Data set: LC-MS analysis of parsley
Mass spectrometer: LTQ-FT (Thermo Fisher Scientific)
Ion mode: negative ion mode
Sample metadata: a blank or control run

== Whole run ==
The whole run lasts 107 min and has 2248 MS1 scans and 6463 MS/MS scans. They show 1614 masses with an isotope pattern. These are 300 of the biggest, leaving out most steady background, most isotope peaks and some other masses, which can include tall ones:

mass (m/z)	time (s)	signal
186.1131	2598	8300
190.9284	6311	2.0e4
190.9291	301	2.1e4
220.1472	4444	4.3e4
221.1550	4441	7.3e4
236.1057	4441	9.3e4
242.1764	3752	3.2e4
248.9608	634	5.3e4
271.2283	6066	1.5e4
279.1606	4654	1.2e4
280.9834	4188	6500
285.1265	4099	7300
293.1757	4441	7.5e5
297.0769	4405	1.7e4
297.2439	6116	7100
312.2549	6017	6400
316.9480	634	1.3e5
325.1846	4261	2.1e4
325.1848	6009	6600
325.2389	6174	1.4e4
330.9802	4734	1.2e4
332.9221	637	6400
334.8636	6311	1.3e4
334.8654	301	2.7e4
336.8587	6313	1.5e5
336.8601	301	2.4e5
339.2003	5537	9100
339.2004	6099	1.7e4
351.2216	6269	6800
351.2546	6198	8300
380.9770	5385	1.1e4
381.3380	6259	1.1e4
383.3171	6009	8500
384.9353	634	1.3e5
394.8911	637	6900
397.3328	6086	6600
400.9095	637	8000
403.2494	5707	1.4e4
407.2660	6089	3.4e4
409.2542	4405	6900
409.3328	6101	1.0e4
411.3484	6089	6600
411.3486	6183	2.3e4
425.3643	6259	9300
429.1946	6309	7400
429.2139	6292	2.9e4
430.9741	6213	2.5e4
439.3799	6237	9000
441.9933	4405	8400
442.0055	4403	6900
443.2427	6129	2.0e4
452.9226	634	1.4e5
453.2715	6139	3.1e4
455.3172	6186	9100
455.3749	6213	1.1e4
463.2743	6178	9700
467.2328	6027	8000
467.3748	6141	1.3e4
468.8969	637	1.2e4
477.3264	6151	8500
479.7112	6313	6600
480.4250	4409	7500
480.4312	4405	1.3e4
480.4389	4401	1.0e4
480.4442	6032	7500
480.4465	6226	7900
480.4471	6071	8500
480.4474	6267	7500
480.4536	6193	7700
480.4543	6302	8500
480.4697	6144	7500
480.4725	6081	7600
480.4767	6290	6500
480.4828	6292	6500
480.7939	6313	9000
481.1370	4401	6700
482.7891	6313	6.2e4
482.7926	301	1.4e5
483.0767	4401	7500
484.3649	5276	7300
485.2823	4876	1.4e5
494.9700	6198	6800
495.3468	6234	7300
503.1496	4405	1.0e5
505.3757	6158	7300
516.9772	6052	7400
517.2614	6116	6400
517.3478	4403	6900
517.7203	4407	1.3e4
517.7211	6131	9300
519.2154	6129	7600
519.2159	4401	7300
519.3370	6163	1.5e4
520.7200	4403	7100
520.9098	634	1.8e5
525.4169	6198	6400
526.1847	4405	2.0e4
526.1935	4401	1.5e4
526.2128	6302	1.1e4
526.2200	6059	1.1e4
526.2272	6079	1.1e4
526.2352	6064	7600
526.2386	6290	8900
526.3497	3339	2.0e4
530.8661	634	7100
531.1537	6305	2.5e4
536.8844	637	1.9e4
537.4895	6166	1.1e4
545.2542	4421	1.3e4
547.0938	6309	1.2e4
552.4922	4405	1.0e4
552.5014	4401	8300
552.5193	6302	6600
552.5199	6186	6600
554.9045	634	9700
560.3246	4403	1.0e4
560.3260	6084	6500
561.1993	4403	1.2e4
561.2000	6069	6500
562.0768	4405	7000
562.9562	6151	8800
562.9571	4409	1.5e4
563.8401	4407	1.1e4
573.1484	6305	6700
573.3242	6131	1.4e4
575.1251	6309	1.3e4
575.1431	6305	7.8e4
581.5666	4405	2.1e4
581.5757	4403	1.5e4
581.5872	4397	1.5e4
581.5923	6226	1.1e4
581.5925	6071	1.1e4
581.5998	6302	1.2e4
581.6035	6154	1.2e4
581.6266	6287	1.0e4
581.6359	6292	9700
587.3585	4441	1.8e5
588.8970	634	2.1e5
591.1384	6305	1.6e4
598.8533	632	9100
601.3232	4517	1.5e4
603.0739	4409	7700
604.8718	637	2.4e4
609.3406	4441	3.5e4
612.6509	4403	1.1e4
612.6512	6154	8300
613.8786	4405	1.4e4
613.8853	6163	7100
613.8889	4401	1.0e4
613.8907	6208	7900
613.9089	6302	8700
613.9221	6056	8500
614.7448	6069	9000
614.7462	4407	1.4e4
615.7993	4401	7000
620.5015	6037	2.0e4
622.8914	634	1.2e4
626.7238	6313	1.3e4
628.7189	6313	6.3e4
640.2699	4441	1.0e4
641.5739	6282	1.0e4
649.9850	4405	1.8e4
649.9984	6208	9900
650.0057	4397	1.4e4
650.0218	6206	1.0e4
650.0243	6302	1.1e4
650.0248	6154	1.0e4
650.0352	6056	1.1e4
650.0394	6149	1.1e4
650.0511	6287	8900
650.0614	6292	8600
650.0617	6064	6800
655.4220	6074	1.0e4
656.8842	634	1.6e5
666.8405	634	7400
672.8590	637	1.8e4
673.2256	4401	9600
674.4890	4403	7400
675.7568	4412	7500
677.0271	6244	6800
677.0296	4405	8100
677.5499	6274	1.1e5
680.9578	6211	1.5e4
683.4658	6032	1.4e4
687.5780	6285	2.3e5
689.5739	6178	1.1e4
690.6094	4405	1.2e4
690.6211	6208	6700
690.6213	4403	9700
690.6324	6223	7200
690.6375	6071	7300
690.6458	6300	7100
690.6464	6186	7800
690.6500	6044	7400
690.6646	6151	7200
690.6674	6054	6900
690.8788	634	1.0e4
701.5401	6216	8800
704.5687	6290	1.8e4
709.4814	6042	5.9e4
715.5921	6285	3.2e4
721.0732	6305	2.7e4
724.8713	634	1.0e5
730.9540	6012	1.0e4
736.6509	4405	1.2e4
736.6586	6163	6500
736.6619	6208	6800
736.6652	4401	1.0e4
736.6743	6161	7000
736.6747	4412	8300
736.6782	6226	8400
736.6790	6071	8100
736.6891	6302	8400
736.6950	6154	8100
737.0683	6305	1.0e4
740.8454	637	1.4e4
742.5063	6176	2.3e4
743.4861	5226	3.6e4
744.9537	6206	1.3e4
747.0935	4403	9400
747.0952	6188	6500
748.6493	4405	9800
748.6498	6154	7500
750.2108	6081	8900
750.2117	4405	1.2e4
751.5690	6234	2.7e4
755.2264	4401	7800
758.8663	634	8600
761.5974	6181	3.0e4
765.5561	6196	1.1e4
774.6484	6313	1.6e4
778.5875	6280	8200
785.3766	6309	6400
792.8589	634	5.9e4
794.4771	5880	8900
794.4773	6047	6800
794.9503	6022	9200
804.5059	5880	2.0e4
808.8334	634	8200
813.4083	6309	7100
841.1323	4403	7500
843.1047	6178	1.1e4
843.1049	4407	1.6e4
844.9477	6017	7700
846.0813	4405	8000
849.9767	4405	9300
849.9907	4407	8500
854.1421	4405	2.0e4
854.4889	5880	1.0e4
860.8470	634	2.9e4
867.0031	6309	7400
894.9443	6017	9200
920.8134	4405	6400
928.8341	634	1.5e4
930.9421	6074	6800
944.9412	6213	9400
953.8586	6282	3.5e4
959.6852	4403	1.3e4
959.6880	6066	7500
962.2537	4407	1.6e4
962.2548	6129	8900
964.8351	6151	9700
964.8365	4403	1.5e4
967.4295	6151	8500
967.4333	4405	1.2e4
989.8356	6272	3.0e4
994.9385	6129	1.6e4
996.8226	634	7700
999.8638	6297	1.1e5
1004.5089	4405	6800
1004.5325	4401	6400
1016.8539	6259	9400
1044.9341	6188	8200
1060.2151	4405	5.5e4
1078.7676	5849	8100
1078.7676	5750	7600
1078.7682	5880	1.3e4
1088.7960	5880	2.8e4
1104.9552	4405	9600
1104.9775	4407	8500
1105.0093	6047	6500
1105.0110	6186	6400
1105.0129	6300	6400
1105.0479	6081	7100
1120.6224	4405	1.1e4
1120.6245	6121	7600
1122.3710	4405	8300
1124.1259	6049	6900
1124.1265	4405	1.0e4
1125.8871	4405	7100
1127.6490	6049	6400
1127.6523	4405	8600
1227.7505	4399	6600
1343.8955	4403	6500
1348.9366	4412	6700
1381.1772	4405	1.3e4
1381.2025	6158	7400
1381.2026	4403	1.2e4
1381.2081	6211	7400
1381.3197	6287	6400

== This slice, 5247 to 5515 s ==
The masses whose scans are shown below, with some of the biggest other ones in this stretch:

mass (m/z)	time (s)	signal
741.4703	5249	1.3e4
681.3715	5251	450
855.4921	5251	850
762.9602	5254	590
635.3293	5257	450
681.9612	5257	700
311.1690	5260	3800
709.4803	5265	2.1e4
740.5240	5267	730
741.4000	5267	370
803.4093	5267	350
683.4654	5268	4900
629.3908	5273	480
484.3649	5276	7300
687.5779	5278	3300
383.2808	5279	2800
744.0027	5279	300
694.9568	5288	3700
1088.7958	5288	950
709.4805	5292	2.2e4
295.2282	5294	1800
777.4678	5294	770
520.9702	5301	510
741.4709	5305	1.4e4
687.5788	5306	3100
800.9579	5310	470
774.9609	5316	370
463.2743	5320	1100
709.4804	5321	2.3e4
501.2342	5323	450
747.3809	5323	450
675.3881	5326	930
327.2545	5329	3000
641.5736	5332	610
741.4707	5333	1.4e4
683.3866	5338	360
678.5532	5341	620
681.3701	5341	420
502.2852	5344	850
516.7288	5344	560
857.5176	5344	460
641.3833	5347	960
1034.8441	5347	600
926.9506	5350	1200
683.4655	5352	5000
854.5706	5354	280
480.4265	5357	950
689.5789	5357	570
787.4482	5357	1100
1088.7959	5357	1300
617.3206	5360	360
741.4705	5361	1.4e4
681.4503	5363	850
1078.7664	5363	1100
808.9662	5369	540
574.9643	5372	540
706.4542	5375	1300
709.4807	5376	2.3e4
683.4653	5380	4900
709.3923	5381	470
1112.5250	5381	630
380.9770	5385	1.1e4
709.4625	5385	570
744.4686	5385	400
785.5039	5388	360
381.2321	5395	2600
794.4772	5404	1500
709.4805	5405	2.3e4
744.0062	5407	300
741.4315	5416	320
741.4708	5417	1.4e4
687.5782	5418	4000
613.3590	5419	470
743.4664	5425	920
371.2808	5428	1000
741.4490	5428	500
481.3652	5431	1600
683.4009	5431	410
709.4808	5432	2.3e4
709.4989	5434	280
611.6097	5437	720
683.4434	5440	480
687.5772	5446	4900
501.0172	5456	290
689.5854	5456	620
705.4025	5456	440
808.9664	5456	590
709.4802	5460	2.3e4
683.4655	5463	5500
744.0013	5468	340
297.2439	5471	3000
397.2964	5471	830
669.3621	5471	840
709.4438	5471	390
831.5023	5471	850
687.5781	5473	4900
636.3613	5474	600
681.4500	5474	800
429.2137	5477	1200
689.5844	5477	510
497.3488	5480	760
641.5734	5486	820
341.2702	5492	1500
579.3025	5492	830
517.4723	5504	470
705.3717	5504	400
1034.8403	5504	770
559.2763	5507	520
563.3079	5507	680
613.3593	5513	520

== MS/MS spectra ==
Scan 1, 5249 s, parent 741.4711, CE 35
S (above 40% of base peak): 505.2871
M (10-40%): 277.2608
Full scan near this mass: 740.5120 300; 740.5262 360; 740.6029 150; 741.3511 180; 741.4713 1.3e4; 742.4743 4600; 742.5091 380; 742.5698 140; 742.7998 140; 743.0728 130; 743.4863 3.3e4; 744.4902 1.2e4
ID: No formula scored well. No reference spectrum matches.

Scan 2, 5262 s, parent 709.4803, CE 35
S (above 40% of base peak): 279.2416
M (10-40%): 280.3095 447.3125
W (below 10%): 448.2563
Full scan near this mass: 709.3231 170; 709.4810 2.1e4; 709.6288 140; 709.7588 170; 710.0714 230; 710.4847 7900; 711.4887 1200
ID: Best ion formula, uncertain: C40H70O8P-. This scan alone may not settle the call. Some main peaks are unassigned, so the spectrum may be mixed.

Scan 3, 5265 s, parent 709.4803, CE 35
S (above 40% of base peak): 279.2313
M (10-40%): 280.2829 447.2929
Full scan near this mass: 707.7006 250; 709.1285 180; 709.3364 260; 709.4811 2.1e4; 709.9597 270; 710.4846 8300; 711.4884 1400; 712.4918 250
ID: Best ion formula, uncertain: C40H70O8P-. This scan alone may not settle the call.

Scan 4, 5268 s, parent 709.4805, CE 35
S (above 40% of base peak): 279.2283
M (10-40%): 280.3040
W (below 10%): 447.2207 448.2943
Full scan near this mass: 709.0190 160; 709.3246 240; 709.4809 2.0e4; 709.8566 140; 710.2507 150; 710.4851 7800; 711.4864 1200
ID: Best ion formula, uncertain: C40H70O8P-. This scan alone may not settle the call. Some main peaks are unassigned, so the spectrum may be mixed.

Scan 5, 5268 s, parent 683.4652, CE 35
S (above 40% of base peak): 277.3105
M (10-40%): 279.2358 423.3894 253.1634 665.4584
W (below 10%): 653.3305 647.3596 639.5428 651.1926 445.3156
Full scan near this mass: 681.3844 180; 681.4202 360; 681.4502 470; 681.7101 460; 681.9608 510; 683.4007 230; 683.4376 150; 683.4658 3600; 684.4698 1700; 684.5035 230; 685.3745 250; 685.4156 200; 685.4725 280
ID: Best ion formula, uncertain: C38H68O8P-. Some main peaks are unassigned, so the spectrum may be mixed.

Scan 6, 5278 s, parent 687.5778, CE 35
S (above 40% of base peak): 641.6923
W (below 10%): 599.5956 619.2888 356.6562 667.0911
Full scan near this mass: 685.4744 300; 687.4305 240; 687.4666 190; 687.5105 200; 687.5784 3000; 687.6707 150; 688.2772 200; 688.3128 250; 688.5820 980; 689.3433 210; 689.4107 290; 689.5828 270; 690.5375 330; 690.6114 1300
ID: Best ion formula, uncertain: C40H79O8-. Some main peaks are unassigned, so the spectrum may be mixed.

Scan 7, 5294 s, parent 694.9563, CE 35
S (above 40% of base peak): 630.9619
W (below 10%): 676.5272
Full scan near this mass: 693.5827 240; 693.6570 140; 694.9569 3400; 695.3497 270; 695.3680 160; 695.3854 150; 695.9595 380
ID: Likely inorganic or metal-containing ion. Estimated probability 0.65.

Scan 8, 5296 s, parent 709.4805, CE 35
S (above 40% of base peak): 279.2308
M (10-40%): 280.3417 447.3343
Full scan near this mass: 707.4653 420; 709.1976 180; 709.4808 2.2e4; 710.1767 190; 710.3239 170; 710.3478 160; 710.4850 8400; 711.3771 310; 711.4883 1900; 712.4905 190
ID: Best ion formula, uncertain: C40H70O8P-.

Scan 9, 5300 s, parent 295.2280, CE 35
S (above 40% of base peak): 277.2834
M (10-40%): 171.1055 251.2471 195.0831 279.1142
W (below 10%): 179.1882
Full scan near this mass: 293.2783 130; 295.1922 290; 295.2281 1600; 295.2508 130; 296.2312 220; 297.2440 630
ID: Best ion formula, uncertain: C18H31O3-. Some main peaks are unassigned, so the spectrum may be mixed.

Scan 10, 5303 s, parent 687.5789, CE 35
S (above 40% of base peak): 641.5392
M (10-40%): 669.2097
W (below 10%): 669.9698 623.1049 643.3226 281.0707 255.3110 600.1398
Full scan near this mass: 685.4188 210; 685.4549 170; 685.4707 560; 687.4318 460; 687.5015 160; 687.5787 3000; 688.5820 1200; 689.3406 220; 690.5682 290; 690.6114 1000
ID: Neutral losses: C2H6O to 641.5392. Candidate ion formulas, none certain: C40H79O8- 0.18. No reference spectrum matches.

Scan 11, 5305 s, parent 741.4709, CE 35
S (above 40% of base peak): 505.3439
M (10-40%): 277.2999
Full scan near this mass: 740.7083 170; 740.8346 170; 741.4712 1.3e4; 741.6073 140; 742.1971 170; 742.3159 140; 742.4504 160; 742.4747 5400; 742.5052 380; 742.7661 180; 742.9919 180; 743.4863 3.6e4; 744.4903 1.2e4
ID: Candidate ion formulas, none certain: C40H70O10P- 0.78. If right, neutral C40H71O10P, [M-H]-. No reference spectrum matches.

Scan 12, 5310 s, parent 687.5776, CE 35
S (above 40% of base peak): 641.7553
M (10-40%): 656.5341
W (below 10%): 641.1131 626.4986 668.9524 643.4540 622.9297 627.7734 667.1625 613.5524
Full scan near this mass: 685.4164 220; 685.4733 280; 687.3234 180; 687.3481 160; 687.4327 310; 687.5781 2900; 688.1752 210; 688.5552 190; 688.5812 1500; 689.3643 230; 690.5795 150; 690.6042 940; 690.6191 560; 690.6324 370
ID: Best ion formula, uncertain: C40H79O8-. This scan alone may not settle the call. Some main peaks are unassigned, so the spectrum may be mixed.

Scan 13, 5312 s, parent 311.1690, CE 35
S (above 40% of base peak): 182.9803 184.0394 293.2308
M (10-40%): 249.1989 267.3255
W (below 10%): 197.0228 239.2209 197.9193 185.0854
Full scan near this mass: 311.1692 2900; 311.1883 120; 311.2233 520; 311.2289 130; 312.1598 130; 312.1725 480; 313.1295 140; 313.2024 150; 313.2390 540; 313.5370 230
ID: Best ion formula, uncertain: C17H27O3S-. This scan alone may not settle the call. Some main peaks are unassigned, so the spectrum may be mixed.

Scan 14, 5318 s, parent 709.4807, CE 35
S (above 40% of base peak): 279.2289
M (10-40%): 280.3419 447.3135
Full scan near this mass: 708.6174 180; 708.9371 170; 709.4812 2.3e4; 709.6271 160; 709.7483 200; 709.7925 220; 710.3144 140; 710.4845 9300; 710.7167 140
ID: Candidate ion formulas, none certain: C42H65N2O7- 0.10. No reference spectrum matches.

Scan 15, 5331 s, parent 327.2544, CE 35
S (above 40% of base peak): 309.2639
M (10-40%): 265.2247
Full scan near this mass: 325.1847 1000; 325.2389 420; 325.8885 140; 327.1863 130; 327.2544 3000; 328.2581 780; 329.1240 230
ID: Best ion formula, uncertain: C19H35O4-. Some main peaks are unassigned, so the spectrum may be mixed.

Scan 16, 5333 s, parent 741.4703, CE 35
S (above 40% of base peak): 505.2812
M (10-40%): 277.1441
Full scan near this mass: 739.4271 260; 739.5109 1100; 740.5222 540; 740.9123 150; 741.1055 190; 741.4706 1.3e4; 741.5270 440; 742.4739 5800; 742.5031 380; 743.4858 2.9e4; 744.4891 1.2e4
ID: Candidate ion formulas, none certain: C40H70O10P- 0.89. If right, neutral C40H71O10P, [M-H]-. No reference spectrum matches.

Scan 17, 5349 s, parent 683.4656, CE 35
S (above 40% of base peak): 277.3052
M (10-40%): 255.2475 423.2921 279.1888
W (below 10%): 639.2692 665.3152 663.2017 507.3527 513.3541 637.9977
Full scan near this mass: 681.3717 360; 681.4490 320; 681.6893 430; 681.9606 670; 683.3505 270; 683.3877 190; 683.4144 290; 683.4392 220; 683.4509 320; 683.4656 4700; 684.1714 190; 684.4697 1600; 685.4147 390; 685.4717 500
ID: Best ion formula, uncertain: C38H68O8P-. This scan alone may not settle the call. Some main peaks are unassigned, so the spectrum may be mixed.

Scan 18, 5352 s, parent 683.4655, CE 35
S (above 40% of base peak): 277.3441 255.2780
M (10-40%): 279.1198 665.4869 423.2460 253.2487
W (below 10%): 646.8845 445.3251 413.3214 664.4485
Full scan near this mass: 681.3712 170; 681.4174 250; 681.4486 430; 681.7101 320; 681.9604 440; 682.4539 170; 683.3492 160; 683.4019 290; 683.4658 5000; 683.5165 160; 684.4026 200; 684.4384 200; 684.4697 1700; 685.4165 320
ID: Best ion formula, uncertain: C38H68O8P-. Some main peaks are unassigned, so the spectrum may be mixed.

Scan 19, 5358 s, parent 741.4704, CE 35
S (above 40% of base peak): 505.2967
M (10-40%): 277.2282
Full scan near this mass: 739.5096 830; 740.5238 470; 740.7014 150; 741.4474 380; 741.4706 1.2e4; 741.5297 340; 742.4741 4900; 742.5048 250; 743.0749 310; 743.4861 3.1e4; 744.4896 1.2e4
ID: Candidate ion formulas, none certain: C42H65N2O9- 0.18. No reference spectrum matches.

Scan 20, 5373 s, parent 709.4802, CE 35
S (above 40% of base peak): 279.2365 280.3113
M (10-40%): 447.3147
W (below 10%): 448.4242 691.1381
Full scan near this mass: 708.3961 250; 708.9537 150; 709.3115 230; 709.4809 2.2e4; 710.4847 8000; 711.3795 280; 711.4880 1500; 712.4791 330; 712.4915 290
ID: Best ion formula, uncertain: C40H70O8P-. This scan alone may not settle the call. Some main peaks are unassigned, so the spectrum may be mixed.

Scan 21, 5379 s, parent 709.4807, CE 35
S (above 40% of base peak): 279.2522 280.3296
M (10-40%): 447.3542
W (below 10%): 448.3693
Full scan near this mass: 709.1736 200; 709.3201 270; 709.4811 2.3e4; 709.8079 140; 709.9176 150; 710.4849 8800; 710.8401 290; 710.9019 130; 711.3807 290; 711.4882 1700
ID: Best ion formula, uncertain: C40H70O8P-. This scan alone may not settle the call. Some main peaks are unassigned, so the spectrum may be mixed.

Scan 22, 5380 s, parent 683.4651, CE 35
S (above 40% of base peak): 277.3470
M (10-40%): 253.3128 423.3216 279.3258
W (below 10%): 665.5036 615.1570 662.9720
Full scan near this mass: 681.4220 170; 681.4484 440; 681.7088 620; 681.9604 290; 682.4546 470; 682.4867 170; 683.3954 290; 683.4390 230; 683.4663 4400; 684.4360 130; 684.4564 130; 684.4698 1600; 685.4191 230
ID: Best ion formula, uncertain: C38H68O8P-. This scan alone may not settle the call. Some main peaks are unassigned, so the spectrum may be mixed.

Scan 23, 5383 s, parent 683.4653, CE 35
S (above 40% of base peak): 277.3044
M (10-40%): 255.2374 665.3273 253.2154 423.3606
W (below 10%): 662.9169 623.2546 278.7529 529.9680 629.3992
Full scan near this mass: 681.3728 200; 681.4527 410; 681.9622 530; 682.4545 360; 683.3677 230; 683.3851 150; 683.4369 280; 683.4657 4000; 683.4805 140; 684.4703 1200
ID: Best ion formula, uncertain: C38H68O8P-. This scan alone may not settle the call. Some main peaks are unassigned, so the spectrum may be mixed.

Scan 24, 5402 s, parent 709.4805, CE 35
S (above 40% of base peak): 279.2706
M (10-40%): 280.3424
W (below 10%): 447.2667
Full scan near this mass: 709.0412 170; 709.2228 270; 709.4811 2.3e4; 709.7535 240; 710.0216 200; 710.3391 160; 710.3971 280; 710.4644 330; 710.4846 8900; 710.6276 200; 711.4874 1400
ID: Candidate ion formulas, none certain: C42H65N2O7- 0.12. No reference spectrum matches.

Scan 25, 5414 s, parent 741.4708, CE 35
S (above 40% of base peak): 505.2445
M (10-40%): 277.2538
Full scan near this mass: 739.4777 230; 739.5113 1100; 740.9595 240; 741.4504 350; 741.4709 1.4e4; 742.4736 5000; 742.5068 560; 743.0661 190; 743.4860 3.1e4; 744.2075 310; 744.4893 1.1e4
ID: Candidate ion formulas, none certain: C42H65N2O9- 0.12. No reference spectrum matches.

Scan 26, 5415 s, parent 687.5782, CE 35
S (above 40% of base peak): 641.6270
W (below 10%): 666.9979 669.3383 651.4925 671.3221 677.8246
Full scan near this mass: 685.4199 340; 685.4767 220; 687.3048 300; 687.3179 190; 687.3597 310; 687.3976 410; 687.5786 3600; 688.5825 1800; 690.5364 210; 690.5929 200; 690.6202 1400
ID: Best ion formula, uncertain: C40H79O8-. Some main peaks are unassigned, so the spectrum may be mixed.

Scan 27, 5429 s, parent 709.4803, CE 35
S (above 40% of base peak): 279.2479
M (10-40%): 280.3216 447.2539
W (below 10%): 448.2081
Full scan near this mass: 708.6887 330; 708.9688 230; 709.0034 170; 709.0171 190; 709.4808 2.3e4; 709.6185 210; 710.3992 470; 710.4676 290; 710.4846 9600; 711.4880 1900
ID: Best ion formula, uncertain: C40H70O8P-. This scan alone may not settle the call.

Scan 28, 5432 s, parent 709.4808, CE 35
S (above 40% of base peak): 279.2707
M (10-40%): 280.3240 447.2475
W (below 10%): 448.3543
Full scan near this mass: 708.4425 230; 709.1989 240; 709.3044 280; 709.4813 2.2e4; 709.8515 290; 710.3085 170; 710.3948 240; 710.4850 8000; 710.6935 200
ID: Best ion formula, uncertain: C40H70O8P-. This scan alone may not settle the call.

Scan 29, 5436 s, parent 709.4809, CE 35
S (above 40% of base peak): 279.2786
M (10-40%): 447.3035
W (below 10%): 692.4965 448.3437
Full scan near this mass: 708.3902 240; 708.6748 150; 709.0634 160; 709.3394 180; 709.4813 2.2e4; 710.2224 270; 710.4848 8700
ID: Best ion formula, uncertain: C40H70O8P-. This scan alone may not settle the call. Some main peaks are unassigned, so the spectrum may be mixed.

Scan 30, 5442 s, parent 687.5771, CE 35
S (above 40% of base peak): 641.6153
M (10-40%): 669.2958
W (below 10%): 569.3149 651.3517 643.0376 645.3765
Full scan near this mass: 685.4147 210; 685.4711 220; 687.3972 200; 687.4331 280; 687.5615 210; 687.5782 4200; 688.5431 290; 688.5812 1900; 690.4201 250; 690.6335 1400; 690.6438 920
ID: Best ion formula, uncertain: C40H79O8-. Some main peaks are unassigned, so the spectrum may be mixed.

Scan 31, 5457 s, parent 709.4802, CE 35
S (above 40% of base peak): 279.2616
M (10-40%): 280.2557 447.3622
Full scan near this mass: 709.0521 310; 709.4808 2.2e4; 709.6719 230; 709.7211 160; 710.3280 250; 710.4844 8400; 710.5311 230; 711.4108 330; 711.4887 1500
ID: Best ion formula, uncertain: C40H70O8P-. This scan alone may not settle the call. Some main peaks are unassigned, so the spectrum may be mixed.

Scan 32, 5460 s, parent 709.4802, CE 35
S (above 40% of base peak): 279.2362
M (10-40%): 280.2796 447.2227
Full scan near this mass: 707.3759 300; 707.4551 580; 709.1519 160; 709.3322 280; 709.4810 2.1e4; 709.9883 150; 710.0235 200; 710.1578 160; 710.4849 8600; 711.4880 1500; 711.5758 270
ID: Best ion formula, uncertain: C40H70O8P-. Some main peaks are unassigned, so the spectrum may be mixed.

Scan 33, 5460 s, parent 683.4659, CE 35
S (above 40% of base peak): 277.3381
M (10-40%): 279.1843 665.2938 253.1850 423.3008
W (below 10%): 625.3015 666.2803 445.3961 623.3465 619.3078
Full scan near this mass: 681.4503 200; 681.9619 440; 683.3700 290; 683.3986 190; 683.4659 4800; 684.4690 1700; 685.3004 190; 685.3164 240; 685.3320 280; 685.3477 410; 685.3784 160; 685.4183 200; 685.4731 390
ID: The ion is C38H68O8P-. This scan alone may not settle the call. Some main peaks are unassigned, so the spectrum may be mixed.

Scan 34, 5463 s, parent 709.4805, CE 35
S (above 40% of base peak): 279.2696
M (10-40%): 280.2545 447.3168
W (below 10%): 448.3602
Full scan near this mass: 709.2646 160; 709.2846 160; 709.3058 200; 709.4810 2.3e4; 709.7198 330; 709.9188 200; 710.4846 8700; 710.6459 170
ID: Ion C40H70O8P-, likely [M-H]- of C40H71O8P; structure open. This scan alone may not settle the call. Estimated probability 0.70.
Peaks: 279.2696 C19H35O-
Structure candidates for C40H71O8P [M-H]-, most likely first: CCCCC=CCC=CCCCCCCCC(=O)OCC(COP(=O)(O)OCC)OC(=O)CCCCCCCC=CCC=CCCCCC 0.10 | CCCCCC=CCC=CCCCCCCCC(=O)OCC(COP(=O)(O)OC)OC(=O)CCCCCCCC=CCC=CCCCCC 0.05 | not listed 0.85

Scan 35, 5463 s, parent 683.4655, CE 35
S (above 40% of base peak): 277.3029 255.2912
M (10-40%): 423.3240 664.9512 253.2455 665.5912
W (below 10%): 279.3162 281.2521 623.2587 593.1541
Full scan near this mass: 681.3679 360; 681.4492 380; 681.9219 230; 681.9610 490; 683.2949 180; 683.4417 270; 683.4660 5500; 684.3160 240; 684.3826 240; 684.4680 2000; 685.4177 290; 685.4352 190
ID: The ion is C38H68O8P-. This scan alone may not settle the call. Some main peaks are unassigned, so the spectrum may be mixed.

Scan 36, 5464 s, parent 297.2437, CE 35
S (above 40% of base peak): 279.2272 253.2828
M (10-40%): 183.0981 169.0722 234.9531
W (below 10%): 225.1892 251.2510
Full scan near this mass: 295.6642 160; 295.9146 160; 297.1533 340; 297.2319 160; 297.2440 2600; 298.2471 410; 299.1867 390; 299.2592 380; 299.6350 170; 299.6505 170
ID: Best ion formula, uncertain: C18H33O3-. Some main peaks are unassigned, so the spectrum may be mixed.

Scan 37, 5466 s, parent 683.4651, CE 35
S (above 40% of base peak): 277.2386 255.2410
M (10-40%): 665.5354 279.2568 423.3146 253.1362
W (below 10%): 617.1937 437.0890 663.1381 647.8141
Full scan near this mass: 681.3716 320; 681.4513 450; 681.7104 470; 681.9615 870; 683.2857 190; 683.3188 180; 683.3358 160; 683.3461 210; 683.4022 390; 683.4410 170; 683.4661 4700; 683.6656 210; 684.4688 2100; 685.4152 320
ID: The ion is C38H68O8P-. This scan alone may not settle the call. Estimated probability 0.92.
Peaks: 277.2386 C15H33O4-

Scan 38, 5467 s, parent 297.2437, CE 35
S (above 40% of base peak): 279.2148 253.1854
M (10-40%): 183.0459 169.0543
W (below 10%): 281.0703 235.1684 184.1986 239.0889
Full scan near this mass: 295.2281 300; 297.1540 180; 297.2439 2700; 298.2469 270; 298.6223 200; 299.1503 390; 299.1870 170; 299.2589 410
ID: Best ion formula, uncertain: C18H33O3-. Some main peaks are unassigned, so the spectrum may be mixed.

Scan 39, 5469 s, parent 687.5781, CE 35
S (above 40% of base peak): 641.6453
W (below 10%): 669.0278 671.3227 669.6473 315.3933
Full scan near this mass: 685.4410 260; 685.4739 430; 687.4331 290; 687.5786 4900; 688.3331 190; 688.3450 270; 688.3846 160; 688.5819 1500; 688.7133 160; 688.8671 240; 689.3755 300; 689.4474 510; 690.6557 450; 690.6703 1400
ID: Best ion formula, uncertain: C40H79O8-. Some main peaks are unassigned, so the spectrum may be mixed.

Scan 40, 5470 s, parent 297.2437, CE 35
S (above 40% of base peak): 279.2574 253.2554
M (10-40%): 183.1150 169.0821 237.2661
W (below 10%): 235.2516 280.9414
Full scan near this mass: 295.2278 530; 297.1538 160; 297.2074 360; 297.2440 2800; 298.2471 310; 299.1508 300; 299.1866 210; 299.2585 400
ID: Best ion formula, uncertain: C18H33O3-. Some main peaks are unassigned, so the spectrum may be mixed.

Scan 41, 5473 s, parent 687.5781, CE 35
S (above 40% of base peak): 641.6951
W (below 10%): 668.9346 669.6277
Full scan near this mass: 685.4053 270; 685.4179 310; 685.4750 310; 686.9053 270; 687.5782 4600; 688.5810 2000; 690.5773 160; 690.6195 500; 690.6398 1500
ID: Best ion formula, uncertain: C40H79O8-. Some main peaks are unassigned, so the spectrum may be mixed.

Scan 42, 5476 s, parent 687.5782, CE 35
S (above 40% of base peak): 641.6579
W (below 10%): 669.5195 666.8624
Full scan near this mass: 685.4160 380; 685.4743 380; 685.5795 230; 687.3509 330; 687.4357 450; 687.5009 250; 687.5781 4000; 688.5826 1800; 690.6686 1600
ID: Best ion formula, uncertain: C40H79O8-. This scan alone may not settle the call. Some main peaks are unassigned, so the spectrum may be mixed.

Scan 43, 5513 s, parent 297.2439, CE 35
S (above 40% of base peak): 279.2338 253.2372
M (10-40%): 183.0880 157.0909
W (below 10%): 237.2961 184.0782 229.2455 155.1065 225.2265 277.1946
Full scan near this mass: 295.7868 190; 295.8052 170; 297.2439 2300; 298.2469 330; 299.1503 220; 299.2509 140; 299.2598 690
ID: Ion C18H33O3-, likely [M-H]- of C18H34O3; structure open. Some main peaks are unassigned, so the spectrum may be mixed.

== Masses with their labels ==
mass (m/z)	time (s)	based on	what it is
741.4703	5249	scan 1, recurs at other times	unknown (perhaps background, or a peak's tail)
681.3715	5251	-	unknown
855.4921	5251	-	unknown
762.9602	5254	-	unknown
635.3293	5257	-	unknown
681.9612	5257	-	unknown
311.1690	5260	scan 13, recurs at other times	tentatively C17H27O3S- (the spectrum may be mixed) (perhaps background, or a peak's tail)
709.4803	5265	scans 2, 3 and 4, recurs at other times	tentatively C40H70O8P- (the spectrum may be mixed) (perhaps background, or a peak's tail)
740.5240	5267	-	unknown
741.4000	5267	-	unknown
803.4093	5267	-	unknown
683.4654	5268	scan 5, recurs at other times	tentatively C38H68O8P- (the spectrum may be mixed) (perhaps background, or a peak's tail)
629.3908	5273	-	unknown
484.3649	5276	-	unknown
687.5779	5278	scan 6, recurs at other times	tentatively C40H79O8- (the spectrum may be mixed) (perhaps background, or a peak's tail)
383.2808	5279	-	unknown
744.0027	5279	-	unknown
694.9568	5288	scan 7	probably an inorganic or metal-containing ion
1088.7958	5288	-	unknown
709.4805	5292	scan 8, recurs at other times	tentatively C40H70O8P- (perhaps background, or a peak's tail)
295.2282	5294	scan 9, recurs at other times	tentatively C18H31O3- (the spectrum may be mixed) (perhaps background, or a peak's tail)
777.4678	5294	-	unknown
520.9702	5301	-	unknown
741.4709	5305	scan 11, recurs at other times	unknown (perhaps background, or a peak's tail)
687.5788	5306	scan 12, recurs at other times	tentatively C40H79O8- (the spectrum may be mixed) (perhaps background, or a peak's tail)
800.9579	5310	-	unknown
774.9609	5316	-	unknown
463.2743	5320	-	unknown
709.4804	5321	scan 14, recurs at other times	unknown (perhaps background, or a peak's tail)
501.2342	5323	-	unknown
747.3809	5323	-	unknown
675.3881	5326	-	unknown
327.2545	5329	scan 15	tentatively C19H35O4- (the spectrum may be mixed)
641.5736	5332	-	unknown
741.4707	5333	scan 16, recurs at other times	unknown (perhaps background, or a peak's tail)
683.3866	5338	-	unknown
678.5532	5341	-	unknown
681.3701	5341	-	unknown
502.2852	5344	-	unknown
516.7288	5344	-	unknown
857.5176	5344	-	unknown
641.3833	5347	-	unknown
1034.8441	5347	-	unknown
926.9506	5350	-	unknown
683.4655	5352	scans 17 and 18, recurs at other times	tentatively C38H68O8P- (the spectrum may be mixed) (perhaps background, or a peak's tail)
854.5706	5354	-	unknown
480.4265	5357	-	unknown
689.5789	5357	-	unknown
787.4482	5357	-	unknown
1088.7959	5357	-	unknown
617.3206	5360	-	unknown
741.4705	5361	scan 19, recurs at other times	unknown (perhaps background, or a peak's tail)
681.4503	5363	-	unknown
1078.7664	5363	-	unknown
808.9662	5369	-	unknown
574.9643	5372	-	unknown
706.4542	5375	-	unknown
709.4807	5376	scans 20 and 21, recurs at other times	tentatively C40H70O8P- (the spectrum may be mixed) (perhaps background, or a peak's tail)
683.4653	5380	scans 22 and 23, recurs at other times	tentatively C38H68O8P- (the spectrum may be mixed) (perhaps background, or a peak's tail)
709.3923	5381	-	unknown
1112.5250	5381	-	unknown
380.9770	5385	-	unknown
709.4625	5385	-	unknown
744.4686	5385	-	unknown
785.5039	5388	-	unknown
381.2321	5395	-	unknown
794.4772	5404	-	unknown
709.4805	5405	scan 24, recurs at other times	unknown (perhaps background, or a peak's tail)
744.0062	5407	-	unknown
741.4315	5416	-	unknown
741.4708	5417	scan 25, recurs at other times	unknown (perhaps background, or a peak's tail)
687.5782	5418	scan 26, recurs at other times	tentatively C40H79O8- (the spectrum may be mixed) (perhaps background, or a peak's tail)
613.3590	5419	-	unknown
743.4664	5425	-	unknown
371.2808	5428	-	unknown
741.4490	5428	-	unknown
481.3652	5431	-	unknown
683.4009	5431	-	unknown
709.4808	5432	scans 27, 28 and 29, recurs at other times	tentatively C40H70O8P- (perhaps background, or a peak's tail)
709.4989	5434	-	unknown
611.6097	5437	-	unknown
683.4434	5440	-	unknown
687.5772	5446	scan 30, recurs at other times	tentatively C40H79O8- (the spectrum may be mixed) (perhaps background, or a peak's tail)
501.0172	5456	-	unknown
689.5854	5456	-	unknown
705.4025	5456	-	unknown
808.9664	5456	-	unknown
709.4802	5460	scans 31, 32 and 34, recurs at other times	probably C40H71O8P [M-H]- (perhaps background, or a peak's tail)
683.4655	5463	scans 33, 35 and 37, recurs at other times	probably C38H68O8P- (the spectrum may be mixed) (perhaps background, or a peak's tail)
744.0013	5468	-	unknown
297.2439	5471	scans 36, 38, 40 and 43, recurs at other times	probably C18H34O3 [M-H]- (the spectrum may be mixed) (perhaps background, or a peak's tail)
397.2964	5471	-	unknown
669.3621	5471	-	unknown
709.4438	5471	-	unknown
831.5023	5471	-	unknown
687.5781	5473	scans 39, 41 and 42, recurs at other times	tentatively C40H79O8- (the spectrum may be mixed) (perhaps background, or a peak's tail)
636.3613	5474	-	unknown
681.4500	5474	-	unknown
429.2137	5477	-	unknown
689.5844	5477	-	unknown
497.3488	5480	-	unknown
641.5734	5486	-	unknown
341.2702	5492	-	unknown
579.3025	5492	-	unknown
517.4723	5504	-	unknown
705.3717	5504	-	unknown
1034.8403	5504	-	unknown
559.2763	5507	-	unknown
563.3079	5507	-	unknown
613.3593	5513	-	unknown